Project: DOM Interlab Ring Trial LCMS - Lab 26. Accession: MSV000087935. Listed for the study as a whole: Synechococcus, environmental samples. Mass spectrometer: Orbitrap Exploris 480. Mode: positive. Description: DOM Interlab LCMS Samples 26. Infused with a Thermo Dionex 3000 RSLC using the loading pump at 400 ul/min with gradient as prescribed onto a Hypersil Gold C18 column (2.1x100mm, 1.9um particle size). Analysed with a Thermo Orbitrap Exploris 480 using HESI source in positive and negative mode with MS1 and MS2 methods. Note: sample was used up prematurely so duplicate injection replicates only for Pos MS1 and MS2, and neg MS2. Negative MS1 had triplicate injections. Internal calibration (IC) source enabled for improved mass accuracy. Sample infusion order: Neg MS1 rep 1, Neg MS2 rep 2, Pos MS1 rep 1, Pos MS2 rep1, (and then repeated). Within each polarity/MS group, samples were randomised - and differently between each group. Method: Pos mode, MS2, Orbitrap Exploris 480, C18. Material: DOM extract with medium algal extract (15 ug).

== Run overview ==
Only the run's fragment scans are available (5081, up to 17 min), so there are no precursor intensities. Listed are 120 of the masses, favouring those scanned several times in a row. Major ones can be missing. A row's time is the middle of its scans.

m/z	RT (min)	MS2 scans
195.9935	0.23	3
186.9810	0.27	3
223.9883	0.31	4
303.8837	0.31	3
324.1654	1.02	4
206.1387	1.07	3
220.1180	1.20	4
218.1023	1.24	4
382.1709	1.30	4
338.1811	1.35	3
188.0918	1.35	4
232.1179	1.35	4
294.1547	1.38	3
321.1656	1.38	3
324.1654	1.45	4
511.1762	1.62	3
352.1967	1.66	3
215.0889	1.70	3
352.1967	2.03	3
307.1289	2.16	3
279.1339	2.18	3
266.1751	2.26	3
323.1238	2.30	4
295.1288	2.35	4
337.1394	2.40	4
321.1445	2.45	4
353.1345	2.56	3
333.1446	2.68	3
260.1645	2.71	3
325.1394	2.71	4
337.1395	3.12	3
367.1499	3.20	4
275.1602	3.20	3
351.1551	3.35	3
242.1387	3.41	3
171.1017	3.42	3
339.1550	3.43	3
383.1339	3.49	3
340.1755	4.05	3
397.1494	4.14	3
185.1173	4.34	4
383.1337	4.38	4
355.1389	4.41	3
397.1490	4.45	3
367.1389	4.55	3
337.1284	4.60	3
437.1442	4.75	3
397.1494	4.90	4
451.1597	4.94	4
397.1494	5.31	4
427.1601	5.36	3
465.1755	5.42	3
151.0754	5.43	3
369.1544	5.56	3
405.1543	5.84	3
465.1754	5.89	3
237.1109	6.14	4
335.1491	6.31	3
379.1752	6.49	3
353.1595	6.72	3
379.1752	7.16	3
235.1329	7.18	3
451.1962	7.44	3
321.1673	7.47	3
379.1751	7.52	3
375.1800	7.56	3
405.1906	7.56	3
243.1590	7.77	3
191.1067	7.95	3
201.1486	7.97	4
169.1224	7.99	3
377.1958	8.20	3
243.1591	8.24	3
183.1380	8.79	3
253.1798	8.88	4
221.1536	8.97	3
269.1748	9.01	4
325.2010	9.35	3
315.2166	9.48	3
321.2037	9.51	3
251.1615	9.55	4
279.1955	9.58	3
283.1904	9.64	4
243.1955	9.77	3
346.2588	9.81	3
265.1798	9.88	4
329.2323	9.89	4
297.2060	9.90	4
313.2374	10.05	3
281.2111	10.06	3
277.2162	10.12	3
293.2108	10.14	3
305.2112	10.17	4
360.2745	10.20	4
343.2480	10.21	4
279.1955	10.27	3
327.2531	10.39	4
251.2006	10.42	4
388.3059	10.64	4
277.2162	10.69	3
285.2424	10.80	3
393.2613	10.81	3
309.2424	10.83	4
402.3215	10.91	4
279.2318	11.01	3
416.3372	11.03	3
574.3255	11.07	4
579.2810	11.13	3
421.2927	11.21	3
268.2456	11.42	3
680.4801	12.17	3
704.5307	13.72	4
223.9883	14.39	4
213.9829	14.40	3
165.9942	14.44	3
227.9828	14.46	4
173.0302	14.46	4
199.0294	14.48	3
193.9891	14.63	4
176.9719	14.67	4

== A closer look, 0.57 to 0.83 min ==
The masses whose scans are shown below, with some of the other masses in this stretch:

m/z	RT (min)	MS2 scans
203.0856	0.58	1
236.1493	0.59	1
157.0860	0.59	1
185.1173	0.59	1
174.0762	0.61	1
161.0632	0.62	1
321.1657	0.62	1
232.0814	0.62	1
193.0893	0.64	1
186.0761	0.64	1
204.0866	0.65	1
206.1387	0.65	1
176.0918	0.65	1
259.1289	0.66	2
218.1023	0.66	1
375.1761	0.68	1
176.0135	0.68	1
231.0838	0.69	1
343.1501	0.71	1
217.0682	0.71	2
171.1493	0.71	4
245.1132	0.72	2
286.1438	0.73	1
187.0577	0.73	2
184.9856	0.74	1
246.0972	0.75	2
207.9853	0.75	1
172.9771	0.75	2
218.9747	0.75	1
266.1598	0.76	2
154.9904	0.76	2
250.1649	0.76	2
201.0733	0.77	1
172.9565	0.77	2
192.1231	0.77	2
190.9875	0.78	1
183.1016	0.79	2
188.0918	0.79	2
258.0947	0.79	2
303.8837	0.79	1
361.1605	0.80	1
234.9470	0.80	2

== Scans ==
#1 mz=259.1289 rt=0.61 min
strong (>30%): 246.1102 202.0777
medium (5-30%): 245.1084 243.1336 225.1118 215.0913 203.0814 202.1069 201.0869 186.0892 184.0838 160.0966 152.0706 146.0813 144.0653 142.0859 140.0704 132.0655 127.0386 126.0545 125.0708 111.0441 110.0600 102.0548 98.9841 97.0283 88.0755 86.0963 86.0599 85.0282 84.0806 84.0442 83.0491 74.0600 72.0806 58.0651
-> Best ion formula, uncertain: C11H19N2O5+. Some main peaks are unassigned, so the spectrum may be mixed.

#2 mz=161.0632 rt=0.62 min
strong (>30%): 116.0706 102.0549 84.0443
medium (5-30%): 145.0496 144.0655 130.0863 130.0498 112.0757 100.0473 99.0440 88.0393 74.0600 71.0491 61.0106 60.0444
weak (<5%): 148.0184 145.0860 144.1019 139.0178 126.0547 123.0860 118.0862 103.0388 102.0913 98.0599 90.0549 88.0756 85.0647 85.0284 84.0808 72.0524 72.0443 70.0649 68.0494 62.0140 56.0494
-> Best ion formula, uncertain: C7H13O2S+. The call may need more than this one scan. Some main peaks are unassigned, so the spectrum may be mixed.

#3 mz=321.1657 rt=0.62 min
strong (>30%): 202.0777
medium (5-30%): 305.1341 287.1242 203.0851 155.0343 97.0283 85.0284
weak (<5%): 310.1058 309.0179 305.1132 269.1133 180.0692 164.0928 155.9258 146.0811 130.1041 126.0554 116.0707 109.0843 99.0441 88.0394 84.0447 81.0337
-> Fragments with one fitting formula: 155.0343 C7H7O4+, 97.0283 C5H5O2+, 85.0284 C4H5O2+. Formula: undetermined. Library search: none.

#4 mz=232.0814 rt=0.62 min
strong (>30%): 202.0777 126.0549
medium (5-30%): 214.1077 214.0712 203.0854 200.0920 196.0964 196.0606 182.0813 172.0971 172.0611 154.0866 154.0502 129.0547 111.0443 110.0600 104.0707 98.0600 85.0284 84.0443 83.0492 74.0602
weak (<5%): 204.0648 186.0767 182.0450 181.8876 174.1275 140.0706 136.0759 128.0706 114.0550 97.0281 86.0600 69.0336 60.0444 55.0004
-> Best ion formula, uncertain: C9H14NO6+.

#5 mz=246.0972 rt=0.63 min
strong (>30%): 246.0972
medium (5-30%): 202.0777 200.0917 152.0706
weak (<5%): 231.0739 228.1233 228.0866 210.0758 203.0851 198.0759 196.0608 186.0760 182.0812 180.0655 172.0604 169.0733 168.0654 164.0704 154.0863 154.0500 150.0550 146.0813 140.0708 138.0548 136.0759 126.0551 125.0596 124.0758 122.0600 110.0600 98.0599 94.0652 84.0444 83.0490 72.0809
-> Ion C10H16NO6+, likely [M+H]+ of C10H15NO6; structure open.
Structure candidates for C10H15NO6 [M+H]+, most likely first:
- Mycosporine glycine, COC1=C(NCC(=O)O)CC(O)(CO)CC1=O (0.27)
- O=C(O)CCC(C(=O)O)N1CCCC1C(=O)O (0.03)
- other (0.70)
Peak formulas, by exact mass:
- 72.0809 = C4H10N+ (C6H6O6 lost)
- 94.0652 = C6H8N+ (C4H8O6 lost)
- 98.0599 = C5H8NO+ (C5H8O5 lost)
- 122.0600 = C7H8NO+ (C3H8O5 lost)
- 126.0551 = C6H8NO2+ (C4H8O4 lost)
- 136.0759 = C8H10NO+ (C2H6O5 lost)
- 140.0708 = C7H10NO2+ (C3H6O4 lost)
- 146.0813 = C6H12NO3+ (C4H4O3 lost)
- 150.0550 = C8H8NO2+
- 152.0706 = C8H10NO2+ (C2H6O4 lost)
- 154.0863 = C8H12NO2+ (C2H4O4 lost)
- 164.0704 = C9H10NO2+
- 168.0654 = C8H10NO3+ (C2H6O3 lost)
- 172.0604 = C7H10NO4+ (C3H6O2 lost)
- 180.0655 = C9H10NO3+
- 182.0812 = C9H12NO3+ (CH2O2 + H2O lost)
- 186.0760 = C8H12NO4+ (C2H4O2 lost)
- 196.0608 = C9H10NO4+
- 198.0759 = C9H12NO4+ (CH4O2 lost)
- 200.0917 = C9H14NO4+ (CH2O2 lost)
- 210.0758 = C10H12NO4+ (2 H2O lost)
- 228.0866 = C10H14NO5+ (H2O lost)
- 246.0972 = C10H16NO6+ precursor

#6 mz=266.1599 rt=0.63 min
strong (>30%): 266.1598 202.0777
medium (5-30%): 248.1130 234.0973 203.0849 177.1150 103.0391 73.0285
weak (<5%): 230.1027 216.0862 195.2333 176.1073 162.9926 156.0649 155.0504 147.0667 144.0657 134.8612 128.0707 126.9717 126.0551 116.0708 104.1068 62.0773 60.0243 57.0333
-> Fragments with one fitting formula: 103.0391 C4H7O3+, 73.0285 C3H5O2+. Formula: undetermined. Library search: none.

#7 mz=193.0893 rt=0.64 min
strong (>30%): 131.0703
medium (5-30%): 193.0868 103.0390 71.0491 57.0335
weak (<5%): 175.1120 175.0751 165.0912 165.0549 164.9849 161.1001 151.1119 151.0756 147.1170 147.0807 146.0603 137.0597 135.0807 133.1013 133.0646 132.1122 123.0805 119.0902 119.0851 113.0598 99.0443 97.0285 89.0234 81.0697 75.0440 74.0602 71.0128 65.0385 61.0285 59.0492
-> Ion C8H17O3S+, likely [M]+ of C8H17O3S; structure open.
Structure candidates for C8H17O3S [M]+, most likely first:
- COC(=O)CC(O)CC[S+](C)C (in silico) (0.19)
- other (0.81)
Peak formulas, by exact mass:
- 57.0335 = C3H5O+ (C5H12O2S lost)
- 71.0491 = C4H7O+ (C4H10O2S lost)
- 103.0390 = C4H7O3+ (C4H10S lost)
- 113.0598 = C6H9O2+
- 131.0703 = C6H11O3+ (C2H6S lost)

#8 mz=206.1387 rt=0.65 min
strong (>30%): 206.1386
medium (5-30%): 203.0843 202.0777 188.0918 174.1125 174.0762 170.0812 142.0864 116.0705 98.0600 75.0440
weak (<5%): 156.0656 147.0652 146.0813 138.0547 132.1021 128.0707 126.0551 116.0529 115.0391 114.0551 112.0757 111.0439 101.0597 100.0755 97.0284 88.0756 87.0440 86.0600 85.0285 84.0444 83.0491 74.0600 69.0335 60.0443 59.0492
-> Ion C9H20NO4+, likely [M+H]+ of C9H19NO4; structure open.
Peak formulas, by exact mass:
- 59.0492 = C3H7O+ (C6H13NO3 lost)
- 60.0443 = C2H6NO+ (C7H14O3 lost)
- 69.0335 = C4H5O+
- 74.0600 = C3H8NO+ (C6H12O3 lost)
- 75.0440 = C3H7O2+ (C6H13NO2 lost)
- 83.0491 = C5H7O+
- 84.0444 = C4H6NO+
- 85.0285 = C4H5O2+
- 86.0600 = C4H8NO+ (C5H12O3 lost)
- 87.0440 = C4H7O2+ (C5H13NO2 lost)
- 88.0756 = C4H10NO+ (C5H10O3 lost)
- 97.0284 = C5H5O2+
- 98.0600 = C5H8NO+
- 100.0755 = C5H10NO+ (C4H10O3 lost)
- 101.0597 = C5H9O2+ (C4H11NO2 lost)
- 111.0439 = C6H7O2+
- 112.0757 = C6H10NO+
- 116.0705 = C5H10NO2+ (C4H10O2 lost)
- 126.0551 = C6H8NO2+
- 128.0707 = C6H10NO2+
- 132.1021 = C6H14NO2+ (C3H6O2 lost)
- 142.0864 = C7H12NO2+
- 146.0813 = C6H12NO3+ (C3H8O lost)
- 147.0652 = C6H11O4+ (C3H9N lost)
- 174.1125 = C8H16NO3+ (CH4O lost)
- 206.1386 = C9H20NO4+ precursor

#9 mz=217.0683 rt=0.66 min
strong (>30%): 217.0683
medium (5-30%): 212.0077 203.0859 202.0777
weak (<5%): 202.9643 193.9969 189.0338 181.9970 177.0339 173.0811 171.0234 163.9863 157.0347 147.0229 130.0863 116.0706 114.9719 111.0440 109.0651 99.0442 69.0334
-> Best ion formula, uncertain: C7H14NaO6+. The call may need more than this one scan.

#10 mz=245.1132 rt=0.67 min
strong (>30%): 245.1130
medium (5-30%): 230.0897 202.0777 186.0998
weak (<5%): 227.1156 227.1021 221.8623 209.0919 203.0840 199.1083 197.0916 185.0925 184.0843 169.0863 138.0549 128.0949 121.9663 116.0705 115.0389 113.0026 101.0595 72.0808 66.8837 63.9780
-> Ion formula C10H17N2O5+; adduct and structure open. Another ion of the same compound would help confirm this.

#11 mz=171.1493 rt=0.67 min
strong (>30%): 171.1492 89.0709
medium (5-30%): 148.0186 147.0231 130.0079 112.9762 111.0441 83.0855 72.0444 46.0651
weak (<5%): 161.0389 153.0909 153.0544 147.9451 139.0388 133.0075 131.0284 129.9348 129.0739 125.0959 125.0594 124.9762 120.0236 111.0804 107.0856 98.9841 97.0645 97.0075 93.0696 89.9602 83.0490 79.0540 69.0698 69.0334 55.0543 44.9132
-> Ion C9H19N2O+, likely [M+H]+ of C9H18N2O; structure open.
Peak formulas, by exact mass:
- 46.0651 = C2H8N+ (C7H11NO lost)
- 55.0543 = C4H7+ (C5H12N2O lost)
- 69.0334 = C4H5O+ (C5H14N2 lost)
- 69.0698 = C5H9+ (C4H10N2O lost)
- 72.0444 = C3H6NO+ (C6H13N lost)
- 79.0540 = C6H7+
- 83.0490 = C5H7O+ (C4H12N2 lost)
- 83.0855 = C6H11+ (C3H8N2O lost)
- 89.0709 = C3H9N2O+ (C6H10 lost)
- 93.0696 = C7H9+
- 97.0645 = C6H9O+ (C3H10N2 lost)
- 107.0856 = C8H11+
- 111.0804 = C7H11O+ (C2H8N2 lost)
- 125.0959 = C8H13O+ (CH6N2 lost)
- 171.1492 = C9H19N2O+ precursor

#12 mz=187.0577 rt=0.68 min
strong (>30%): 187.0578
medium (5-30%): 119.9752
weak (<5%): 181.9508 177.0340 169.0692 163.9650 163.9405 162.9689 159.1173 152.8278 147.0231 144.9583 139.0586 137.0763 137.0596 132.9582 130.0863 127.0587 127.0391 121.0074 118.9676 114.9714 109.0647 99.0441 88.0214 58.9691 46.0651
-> Best ion formula, uncertain: C6H12NaO5+. A better scan would help confirm this.

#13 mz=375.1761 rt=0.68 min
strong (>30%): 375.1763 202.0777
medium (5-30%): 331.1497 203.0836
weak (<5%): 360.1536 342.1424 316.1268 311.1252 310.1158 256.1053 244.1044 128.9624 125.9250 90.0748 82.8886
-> Formula candidates: C16H27N2O8+, score 0.33. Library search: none.

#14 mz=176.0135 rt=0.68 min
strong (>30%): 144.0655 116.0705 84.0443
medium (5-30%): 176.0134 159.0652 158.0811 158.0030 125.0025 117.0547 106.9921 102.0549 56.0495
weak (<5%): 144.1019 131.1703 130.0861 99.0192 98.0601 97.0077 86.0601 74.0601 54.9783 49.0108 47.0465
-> Precursor loses H2O to 158.0030. Fragments with one fitting formula: 84.0443 C4H6NO+, 56.0495 C3H6N+. Often a marker: 84.0443 (glutamate or glutamine fragment); isomers are possible. Formula: undetermined. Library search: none.

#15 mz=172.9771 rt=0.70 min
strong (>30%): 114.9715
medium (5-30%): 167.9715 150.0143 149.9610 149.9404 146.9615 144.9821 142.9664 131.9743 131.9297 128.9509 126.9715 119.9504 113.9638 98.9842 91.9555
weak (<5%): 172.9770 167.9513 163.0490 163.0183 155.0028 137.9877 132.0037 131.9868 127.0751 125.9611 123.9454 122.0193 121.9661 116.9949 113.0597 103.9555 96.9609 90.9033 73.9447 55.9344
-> Likely inorganic or metal-containing ion.

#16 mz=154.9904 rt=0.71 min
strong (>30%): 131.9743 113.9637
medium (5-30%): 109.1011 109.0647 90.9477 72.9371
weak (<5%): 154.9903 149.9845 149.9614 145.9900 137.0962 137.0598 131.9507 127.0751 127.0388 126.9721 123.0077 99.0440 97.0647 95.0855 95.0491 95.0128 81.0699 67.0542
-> Likely inorganic or metal-containing ion.

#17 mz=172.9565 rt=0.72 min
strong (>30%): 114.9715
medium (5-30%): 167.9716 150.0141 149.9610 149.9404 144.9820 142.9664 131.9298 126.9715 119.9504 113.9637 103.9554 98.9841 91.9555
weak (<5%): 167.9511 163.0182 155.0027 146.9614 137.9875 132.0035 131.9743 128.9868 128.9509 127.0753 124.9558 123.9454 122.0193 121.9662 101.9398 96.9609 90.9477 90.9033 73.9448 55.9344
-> Likely inorganic or metal-containing ion.

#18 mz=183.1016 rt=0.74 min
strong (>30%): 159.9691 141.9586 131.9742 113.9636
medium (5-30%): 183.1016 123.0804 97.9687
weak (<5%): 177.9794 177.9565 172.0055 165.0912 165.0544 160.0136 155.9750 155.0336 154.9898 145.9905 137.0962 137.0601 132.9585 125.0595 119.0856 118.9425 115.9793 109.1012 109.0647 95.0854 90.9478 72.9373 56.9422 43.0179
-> Ion formula C10H15O3+; adduct and structure open. A better scan would help confirm this. Some main peaks are unassigned, so the spectrum may be mixed.

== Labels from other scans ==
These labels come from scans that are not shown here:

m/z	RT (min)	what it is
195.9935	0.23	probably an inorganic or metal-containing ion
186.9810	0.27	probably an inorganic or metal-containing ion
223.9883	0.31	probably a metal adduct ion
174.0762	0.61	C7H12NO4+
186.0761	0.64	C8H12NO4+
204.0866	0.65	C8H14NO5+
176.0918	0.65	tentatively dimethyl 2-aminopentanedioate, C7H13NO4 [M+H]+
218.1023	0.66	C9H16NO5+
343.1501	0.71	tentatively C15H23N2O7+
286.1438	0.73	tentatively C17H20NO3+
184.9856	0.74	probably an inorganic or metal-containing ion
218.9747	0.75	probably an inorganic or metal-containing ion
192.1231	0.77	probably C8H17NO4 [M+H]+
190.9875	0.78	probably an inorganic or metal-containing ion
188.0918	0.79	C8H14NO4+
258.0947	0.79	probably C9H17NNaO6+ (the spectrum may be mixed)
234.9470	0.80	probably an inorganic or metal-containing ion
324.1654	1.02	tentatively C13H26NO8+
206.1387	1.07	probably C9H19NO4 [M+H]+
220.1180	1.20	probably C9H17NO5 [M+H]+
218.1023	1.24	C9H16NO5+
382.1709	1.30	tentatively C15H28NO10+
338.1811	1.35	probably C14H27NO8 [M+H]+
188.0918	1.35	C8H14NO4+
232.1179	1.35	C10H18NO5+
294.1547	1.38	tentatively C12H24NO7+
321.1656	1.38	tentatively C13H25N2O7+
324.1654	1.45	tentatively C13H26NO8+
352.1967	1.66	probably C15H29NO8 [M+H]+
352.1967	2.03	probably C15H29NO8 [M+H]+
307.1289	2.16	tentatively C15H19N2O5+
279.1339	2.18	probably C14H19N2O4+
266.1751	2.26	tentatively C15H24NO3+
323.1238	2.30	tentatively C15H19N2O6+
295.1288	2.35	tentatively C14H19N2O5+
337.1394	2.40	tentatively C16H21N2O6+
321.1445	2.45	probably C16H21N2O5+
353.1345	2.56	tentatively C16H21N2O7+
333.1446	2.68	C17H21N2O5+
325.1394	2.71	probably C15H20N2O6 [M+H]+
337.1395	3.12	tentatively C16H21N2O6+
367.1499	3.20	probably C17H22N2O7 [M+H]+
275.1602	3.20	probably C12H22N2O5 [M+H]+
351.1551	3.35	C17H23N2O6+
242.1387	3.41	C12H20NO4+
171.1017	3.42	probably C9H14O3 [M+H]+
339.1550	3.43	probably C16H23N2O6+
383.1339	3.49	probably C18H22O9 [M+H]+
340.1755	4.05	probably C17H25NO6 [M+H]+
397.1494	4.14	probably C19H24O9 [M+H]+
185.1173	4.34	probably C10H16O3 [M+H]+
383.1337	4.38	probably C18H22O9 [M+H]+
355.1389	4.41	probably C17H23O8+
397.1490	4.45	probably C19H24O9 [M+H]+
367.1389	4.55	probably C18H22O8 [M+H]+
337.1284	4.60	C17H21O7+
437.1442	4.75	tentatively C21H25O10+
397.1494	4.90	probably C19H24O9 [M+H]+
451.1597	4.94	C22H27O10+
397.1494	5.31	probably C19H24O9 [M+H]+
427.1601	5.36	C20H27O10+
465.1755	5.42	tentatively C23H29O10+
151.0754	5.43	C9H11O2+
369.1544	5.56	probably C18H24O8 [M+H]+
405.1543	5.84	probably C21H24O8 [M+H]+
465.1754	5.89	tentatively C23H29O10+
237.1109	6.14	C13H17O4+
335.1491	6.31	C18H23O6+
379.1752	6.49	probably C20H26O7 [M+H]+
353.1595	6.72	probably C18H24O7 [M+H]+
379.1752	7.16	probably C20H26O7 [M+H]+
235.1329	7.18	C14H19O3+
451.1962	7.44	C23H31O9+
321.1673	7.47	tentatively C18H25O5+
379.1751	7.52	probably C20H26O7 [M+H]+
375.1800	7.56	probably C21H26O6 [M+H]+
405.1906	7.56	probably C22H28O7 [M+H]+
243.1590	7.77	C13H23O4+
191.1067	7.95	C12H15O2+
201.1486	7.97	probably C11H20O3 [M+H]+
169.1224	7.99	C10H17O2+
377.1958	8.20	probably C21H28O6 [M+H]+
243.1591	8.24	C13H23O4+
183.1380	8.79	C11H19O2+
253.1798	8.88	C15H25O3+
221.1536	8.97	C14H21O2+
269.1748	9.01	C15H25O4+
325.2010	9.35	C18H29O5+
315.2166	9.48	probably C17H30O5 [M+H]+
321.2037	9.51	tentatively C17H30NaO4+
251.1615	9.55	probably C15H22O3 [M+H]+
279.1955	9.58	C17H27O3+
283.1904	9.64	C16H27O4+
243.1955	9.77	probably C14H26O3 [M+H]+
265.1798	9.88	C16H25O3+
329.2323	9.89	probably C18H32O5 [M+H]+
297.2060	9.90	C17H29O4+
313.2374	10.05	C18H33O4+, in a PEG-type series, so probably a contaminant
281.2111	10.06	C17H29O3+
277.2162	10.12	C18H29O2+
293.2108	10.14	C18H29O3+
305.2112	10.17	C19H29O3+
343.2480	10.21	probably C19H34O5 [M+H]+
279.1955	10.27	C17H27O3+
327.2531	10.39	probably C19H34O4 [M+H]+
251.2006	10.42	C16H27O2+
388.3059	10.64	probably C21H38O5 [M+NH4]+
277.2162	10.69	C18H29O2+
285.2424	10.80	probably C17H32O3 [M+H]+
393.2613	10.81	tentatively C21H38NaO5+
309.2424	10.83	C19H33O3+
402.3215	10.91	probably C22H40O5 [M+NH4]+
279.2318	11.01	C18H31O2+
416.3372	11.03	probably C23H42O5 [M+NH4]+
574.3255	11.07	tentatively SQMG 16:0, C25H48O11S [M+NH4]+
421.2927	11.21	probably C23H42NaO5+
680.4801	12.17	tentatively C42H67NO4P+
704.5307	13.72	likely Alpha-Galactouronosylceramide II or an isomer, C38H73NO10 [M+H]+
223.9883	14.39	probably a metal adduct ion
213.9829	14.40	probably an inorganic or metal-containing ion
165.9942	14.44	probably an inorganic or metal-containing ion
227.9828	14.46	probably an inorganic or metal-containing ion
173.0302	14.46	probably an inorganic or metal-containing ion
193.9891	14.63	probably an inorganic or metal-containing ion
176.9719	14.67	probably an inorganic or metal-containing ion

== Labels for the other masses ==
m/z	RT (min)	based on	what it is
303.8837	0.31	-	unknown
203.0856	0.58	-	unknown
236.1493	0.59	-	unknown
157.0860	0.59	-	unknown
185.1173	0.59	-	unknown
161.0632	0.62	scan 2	tentatively C7H13O2S+ (the spectrum may be mixed)
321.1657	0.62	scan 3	unknown
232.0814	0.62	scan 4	tentatively C9H14NO6+
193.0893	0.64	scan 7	probably C8H17O3S [M]+
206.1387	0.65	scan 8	probably C9H19NO4 [M+H]+
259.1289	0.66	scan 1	tentatively C11H19N2O5+ (the spectrum may be mixed)
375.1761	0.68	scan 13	unknown
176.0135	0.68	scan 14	unknown
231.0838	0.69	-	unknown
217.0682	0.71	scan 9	tentatively C7H14NaO6+
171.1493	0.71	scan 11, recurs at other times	probably C9H18N2O [M+H]+ (perhaps background, or a peak's tail)
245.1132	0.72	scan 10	probably C10H17N2O5+
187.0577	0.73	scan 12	tentatively C6H12NaO5+
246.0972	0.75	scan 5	probably C10H15NO6 [M+H]+
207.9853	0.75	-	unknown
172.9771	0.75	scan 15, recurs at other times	probably an inorganic or metal-containing ion (perhaps background, or a peak's tail)
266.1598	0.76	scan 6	unknown
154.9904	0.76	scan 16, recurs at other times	probably an inorganic or metal-containing ion (perhaps background, or a peak's tail)
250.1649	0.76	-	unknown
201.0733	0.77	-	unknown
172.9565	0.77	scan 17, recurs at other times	probably an inorganic or metal-containing ion (perhaps background, or a peak's tail)
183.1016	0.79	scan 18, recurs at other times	probably C10H15O3+ (the spectrum may be mixed) (perhaps background, or a peak's tail)
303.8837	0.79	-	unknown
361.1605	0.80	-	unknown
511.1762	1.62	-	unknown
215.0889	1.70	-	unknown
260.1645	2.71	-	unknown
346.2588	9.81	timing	probably [M+NH4]+ of the molecule that gives 329.2323 (C18H32O5)
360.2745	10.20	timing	probably [M+NH4]+ of the molecule that gives 343.2480 (C19H34O5)
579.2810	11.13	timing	probably [M+Na]+ of the molecule that gives 574.3255 (tentatively SQMG 16:0)
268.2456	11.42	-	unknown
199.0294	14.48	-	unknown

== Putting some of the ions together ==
- At 9.89 min, 2 masses probably come from one molecule, C18H32O5: 329.2323 [M+H]+ and 346.2588 [M+NH4]+.
- At 10.21 min, 2 masses probably come from one molecule, C19H34O5: 343.2480 [M+H]+ and 360.2745 [M+NH4]+.
- At 11.07 min, 2 masses probably come from one molecule, tentatively SQMG 16:0 (C25H48O11S): 574.3255 [M+NH4]+ and 579.2810 [M+Na]+.